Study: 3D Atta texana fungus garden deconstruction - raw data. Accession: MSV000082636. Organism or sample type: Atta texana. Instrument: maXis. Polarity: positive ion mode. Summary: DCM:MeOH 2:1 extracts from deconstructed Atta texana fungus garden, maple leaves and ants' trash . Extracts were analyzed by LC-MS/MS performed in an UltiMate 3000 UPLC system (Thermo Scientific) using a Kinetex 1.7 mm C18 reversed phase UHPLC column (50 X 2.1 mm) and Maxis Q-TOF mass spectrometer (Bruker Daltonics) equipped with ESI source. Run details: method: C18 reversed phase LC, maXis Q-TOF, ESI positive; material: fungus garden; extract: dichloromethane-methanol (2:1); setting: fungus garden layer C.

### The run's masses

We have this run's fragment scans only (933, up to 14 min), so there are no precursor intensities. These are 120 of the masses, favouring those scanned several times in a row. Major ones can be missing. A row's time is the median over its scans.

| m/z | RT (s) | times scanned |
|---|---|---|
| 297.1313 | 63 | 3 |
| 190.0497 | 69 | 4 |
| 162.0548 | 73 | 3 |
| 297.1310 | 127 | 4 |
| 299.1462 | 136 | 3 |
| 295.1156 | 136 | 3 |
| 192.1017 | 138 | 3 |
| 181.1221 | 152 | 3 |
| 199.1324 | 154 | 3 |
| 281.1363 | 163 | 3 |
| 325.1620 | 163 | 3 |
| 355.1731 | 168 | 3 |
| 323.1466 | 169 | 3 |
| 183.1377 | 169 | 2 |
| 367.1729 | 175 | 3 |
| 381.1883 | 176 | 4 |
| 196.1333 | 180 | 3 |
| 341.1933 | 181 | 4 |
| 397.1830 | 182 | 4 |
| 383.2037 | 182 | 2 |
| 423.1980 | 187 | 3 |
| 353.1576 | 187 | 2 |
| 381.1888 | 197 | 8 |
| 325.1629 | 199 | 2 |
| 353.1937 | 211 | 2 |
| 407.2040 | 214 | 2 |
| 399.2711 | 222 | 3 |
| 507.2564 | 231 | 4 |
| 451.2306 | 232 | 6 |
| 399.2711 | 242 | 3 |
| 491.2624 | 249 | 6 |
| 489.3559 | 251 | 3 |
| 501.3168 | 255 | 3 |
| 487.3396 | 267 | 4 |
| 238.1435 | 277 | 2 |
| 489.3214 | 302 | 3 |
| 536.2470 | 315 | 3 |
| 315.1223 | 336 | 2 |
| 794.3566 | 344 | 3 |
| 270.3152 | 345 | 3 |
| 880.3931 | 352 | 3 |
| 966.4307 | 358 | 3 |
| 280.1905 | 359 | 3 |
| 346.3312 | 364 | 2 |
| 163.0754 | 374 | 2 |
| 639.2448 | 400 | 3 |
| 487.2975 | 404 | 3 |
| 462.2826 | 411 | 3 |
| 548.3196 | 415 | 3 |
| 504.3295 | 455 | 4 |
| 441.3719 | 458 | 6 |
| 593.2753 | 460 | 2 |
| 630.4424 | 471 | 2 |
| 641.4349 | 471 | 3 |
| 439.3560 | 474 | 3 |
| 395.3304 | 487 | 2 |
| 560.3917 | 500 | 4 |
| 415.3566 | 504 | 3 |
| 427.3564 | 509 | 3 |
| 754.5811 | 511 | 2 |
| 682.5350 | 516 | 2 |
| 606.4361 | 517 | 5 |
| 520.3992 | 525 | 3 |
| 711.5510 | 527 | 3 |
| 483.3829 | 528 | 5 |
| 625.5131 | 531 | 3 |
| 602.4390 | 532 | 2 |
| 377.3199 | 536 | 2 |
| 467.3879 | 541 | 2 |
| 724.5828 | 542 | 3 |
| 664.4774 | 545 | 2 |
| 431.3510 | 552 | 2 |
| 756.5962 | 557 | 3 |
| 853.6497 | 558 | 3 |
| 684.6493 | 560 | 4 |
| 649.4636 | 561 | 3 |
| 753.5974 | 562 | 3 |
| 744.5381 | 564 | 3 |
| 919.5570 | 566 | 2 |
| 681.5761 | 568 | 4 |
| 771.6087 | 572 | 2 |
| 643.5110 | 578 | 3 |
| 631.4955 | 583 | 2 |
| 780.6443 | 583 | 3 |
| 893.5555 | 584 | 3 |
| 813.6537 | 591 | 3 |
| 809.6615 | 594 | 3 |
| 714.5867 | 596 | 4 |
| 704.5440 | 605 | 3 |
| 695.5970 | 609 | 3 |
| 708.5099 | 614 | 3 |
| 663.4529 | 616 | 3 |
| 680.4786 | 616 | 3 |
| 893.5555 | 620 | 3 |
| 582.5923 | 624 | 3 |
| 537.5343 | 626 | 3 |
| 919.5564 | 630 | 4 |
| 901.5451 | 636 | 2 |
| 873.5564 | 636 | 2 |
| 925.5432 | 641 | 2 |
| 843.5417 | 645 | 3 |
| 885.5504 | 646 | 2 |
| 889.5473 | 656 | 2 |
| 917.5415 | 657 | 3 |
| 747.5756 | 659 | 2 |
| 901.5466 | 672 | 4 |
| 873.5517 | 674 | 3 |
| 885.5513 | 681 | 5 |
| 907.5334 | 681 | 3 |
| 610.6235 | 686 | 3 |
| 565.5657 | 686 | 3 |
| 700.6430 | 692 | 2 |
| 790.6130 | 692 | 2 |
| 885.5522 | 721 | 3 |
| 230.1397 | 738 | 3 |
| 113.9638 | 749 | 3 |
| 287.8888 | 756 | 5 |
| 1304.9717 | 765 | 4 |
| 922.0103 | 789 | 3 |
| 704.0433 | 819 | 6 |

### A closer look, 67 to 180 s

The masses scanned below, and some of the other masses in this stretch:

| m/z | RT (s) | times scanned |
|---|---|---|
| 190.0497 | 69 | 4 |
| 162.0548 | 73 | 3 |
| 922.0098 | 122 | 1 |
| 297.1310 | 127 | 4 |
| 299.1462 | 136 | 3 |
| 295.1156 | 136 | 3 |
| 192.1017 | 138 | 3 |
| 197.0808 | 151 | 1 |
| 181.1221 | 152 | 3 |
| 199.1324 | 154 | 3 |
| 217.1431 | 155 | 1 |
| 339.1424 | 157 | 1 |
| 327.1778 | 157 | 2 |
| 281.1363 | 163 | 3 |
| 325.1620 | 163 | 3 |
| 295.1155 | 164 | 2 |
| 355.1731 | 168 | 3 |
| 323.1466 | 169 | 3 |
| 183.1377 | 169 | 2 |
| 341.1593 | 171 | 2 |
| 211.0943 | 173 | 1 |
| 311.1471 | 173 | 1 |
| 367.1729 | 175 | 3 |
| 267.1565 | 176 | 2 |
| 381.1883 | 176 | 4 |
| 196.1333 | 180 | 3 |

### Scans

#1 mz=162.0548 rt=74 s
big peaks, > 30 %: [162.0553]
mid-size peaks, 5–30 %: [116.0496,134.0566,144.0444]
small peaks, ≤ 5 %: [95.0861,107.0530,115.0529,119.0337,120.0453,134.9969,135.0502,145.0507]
Likely formula C9H7NO2 ([M+H]+, ion C9H8NO2+). A better scan would help confirm this. Confidence 0.92.
Possible structures for C9H7NO2 [M+H]+ (probability):
- 2,8-Quinolinediol, O=c1ccc2cccc(O)c2[nH]1 0.26
- 3-hydroxy-1H-quinolin-2-one, O=c1[nH]c2ccccc2cc1O 0.07
- 2,4-Quinolinediol, Oc1cc(O)c2ccccc2n1 0.04
- not listed 0.63
Peak assignments:
- 116.0496 = C8H6N+ loss of CH2O2
- 120.0453 = C7H6NO+ loss of C2H2O
- 144.0444 = C9H6NO+ loss of H2O
- 162.0553 = C9H8NO2+ (precursor)

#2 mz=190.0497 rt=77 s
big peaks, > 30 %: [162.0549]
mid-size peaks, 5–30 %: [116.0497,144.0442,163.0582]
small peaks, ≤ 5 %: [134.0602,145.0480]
[M+H]+ of C10H7NO3, probably Kynurenic acid, O=C(O)c1cc(=O)c2ccccc2[nH]1. Confidence 0.80.
Possible structures for C10H7NO3 [M+H]+ (probability):
- Kynurenic acid, O=C(O)c1cc(=O)c2ccccc2[nH]1 0.80
- 8-hydroxy-2-quinolinecarboxylic acid, O=C(O)c1ccc2cccc(O)c2n1 0.05
- not listed 0.15
Peak assignments:
- 116.0497 = C8H6N+ loss of C2H2O3
- 144.0442 = C9H6NO+ loss of CH2O2
- 162.0549 = C9H8NO2+ loss of CO

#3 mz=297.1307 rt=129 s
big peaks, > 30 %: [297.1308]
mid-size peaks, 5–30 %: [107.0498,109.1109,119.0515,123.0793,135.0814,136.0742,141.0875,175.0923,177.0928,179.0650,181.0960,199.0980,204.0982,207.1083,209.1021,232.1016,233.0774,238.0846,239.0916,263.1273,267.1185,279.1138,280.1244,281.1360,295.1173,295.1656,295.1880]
Best ion formula, uncertain: C13H22NaO6+. A better scan would help confirm this.

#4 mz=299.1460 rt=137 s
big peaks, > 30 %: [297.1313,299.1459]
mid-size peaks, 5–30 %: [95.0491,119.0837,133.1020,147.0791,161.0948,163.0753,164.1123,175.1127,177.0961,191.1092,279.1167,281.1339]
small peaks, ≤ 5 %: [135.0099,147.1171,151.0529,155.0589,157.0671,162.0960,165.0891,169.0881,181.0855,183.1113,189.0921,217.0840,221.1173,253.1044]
Best ion formula, uncertain: C13H24NaO6+. A better scan would help confirm this.

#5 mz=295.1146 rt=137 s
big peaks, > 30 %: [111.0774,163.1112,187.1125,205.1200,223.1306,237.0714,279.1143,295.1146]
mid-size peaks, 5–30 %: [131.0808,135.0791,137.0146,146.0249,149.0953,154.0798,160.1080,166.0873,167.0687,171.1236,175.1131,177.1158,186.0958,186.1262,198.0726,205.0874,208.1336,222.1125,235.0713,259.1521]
Small ions: 171.1236 C7H15N4O+, 131.0808 C5H11N2O2+.

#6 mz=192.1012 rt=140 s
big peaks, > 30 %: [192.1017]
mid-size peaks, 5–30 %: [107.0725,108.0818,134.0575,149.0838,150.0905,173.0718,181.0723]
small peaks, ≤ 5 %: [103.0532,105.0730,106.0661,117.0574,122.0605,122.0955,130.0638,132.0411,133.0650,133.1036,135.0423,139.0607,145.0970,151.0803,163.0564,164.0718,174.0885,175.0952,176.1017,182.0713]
Ion formula C11H14NO2+; adduct and structure open. A better scan would help confirm this.

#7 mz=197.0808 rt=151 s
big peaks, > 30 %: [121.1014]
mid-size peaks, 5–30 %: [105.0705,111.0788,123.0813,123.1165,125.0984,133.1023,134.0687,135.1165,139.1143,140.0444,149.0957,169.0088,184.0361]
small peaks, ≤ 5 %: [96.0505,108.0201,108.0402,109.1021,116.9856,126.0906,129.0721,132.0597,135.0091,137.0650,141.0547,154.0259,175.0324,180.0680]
Tentatively Cantharidin, CC12C(=O)OC(=O)C1(C)C1CCC2O1 (C10H12O4, [M+H]+). Confidence 0.57.
Possible structures for C10H12O4 [M+H]+ (probability):
- Cantharidin, CC12C(=O)OC(=O)C1(C)C1CCC2O1 0.57
- 3,3,6,6-tetramethylcyclohexane-1,2,4,5-tetrone, CC1(C)C(=O)C(=O)C(C)(C)C(=O)C1=O 0.04
- 4,4,6,6-tetramethylcyclohexane-1,2,3,5-tetrone, CC1(C)C(=O)C(=O)C(=O)C(C)(C)C1=O 0.03
- not listed 0.36
Peak assignments:
- 105.0705 = C8H9+ loss of C2H4O4
- 123.0813 = C8H11O+ loss of C2H2O3
- 141.0547 = C7H9O3+ loss of C3H4O

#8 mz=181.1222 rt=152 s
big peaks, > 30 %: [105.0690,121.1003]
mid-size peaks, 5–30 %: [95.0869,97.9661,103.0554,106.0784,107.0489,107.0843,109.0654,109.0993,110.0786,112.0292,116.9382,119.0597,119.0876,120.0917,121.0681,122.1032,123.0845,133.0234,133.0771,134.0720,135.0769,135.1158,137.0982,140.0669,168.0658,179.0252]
Likely formula C11H16O2 ([M+H]+, ion C11H17O2+). A better scan would help confirm this. Confidence 0.75.
Peak assignments:
- 105.0690 = C8H9+ loss of C3H8O2
- 106.0784 = C8H10+•
- 107.0489 = C7H7O+ loss of C4H10O
- 109.0654 = C7H9O+ loss of C4H8O
- 121.1003 = C9H13+ loss of C2H4O2
- 135.1158 = C10H15+ loss of CH2O2

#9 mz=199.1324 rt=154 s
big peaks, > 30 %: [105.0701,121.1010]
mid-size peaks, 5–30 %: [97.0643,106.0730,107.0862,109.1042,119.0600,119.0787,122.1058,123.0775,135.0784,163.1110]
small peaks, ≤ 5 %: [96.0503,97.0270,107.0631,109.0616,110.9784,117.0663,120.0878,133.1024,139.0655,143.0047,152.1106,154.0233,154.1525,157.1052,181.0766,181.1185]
Ion formula C11H19O3+; adduct and structure open. A better scan would help confirm this. Confidence 0.96.
Peak assignments:
- 97.0643 = C6H9O+ loss of C5H10O2
- 105.0701 = C8H9+
- 107.0862 = C8H11+ loss of C3H8O3
- 121.1010 = C9H13+ loss of C2H6O3
- 163.1110 = C11H15O+ loss of 2 H2O

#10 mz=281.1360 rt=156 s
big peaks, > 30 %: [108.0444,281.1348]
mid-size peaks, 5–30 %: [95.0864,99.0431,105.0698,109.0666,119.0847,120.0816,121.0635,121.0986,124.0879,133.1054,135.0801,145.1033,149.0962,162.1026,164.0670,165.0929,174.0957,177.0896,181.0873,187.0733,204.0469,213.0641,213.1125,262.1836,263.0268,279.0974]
Mass differences fit C6H10O5 to 119.0847. Small ions: 119.0847 C9H11+, 108.0444 C6H6NO+, 105.0698 C8H9+.

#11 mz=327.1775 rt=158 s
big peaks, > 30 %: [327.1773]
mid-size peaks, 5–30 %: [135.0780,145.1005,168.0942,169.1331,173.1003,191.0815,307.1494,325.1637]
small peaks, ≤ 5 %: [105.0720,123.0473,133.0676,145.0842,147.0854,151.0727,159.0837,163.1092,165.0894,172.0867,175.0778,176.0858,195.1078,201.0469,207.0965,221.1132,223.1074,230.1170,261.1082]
Small ions: 172.0867 C10H10N3+, 145.1005 C11H13+.

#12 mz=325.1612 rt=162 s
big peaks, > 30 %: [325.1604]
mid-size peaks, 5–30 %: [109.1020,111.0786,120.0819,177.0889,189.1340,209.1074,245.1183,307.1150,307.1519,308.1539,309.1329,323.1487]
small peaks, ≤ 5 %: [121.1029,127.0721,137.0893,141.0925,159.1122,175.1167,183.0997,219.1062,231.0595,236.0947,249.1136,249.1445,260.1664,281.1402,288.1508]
Mass differences fit H2O to 307.1519.

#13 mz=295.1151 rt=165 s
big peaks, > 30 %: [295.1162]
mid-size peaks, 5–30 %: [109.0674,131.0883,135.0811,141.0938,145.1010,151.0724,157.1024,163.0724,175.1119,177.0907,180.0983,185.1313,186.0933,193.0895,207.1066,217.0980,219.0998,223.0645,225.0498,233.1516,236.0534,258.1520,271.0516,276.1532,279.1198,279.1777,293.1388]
Best ion formula, uncertain: C13H20NaO6+. A better scan would help confirm this.

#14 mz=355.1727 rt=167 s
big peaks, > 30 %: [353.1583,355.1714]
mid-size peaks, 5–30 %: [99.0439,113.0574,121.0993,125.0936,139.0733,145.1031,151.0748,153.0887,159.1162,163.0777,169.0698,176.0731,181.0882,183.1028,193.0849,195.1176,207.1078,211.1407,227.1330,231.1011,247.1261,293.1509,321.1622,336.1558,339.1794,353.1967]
Best ion formula, uncertain: C16H28NaO7+. A better scan would help confirm this.

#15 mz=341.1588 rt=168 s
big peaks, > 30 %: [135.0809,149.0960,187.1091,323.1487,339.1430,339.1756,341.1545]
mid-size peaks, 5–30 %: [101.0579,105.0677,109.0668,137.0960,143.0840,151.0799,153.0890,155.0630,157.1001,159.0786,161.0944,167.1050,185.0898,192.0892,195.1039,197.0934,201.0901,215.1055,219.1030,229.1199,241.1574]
Best ion formula, uncertain: C17H25O7+. A better scan would help confirm this.

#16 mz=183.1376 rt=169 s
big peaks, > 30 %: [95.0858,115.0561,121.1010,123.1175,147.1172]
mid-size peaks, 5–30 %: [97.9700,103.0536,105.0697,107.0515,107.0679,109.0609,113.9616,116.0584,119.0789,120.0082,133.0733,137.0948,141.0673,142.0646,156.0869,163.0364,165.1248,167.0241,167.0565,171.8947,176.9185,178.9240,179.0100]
Likely formula C11H18O2 ([M+H]+, ion C11H19O2+).

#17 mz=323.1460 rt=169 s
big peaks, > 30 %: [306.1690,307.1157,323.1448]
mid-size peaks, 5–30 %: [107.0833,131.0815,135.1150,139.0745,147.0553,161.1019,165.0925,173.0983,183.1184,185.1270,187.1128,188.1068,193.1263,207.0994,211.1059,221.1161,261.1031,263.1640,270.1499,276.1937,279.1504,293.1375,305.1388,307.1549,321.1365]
Best ion formula, uncertain: C15H24NaO6+. A better scan would help confirm this. Some main peaks are unassigned, so the spectrum may be mixed.

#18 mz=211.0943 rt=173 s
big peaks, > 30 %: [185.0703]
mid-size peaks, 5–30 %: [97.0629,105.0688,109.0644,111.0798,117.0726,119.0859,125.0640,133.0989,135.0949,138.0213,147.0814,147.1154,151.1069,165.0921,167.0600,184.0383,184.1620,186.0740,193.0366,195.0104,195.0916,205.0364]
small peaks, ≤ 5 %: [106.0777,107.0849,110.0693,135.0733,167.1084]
No annotation.

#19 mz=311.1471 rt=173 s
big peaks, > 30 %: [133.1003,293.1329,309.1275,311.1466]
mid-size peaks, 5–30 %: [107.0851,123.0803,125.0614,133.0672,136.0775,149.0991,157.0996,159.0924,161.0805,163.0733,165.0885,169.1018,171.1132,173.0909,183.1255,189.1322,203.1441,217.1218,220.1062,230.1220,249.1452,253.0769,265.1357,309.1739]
Best ion formula, uncertain: C14H24NaO6+. A better scan would help confirm this.

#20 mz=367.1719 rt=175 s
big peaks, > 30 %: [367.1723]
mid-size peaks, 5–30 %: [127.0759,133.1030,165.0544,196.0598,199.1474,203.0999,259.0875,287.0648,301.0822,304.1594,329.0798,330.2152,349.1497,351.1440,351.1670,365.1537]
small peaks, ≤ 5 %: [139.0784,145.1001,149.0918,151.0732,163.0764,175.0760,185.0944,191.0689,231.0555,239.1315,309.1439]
Small ions: 149.0918 C5H13N2O3+, 127.0759 C7H11O2+.

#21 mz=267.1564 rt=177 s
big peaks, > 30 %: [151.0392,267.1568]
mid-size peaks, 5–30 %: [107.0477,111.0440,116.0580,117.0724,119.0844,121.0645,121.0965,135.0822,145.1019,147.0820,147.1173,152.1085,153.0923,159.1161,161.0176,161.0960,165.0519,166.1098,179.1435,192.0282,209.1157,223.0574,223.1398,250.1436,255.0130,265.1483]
Small ions: 121.0965 C4H13N2O2+.

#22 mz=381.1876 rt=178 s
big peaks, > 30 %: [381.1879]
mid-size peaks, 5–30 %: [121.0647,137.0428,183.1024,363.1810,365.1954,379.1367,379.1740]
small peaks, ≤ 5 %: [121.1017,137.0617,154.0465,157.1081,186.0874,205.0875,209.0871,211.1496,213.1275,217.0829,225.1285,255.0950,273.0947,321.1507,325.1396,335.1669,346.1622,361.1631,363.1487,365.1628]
Best ion formula, uncertain: C18H30NaO7+. This ion alone may not settle the call.

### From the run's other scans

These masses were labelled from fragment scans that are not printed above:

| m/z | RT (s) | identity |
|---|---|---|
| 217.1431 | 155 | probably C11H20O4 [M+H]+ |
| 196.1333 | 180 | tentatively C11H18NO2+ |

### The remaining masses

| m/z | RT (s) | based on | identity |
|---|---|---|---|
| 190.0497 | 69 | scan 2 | likely Kynurenic acid, C10H7NO3 [M+H]+ |
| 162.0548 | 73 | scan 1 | probably C9H7NO2 [M+H]+ |
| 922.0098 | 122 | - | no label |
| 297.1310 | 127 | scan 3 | tentatively C13H22NaO6+ |
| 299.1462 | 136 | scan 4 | tentatively C13H24NaO6+ |
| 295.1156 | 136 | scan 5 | no label |
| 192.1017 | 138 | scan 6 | probably C11H14NO2+ |
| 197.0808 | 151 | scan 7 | tentatively Cantharidin, C10H12O4 [M+H]+ |
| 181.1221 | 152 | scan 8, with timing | probably [M+H-2H2O]+ of the molecule that gives 217.1431 (C11H20O4) |
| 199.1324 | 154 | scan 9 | probably C11H19O3+ |
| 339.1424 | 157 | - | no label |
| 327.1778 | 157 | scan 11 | no label |
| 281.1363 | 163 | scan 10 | no label |
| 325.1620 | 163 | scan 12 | no label |
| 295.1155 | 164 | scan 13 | tentatively C13H20NaO6+ |
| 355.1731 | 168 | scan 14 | tentatively C16H28NaO7+ |
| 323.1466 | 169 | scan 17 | tentatively C15H24NaO6+ (the spectrum may be mixed) |
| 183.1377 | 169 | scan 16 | probably C11H18O2 [M+H]+ |
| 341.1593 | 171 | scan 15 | tentatively C17H25O7+ |
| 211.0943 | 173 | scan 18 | no label |
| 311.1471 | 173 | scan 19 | tentatively C14H24NaO6+ |
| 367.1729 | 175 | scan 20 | no label |
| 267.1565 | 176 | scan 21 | no label |
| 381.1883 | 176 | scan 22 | tentatively C18H30NaO7+ |

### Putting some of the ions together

- At 155 s, 2 masses probably come from one molecule, C11H20O4: 217.1431 [M+H]+ and 181.1221 [M+H-2H2O]+.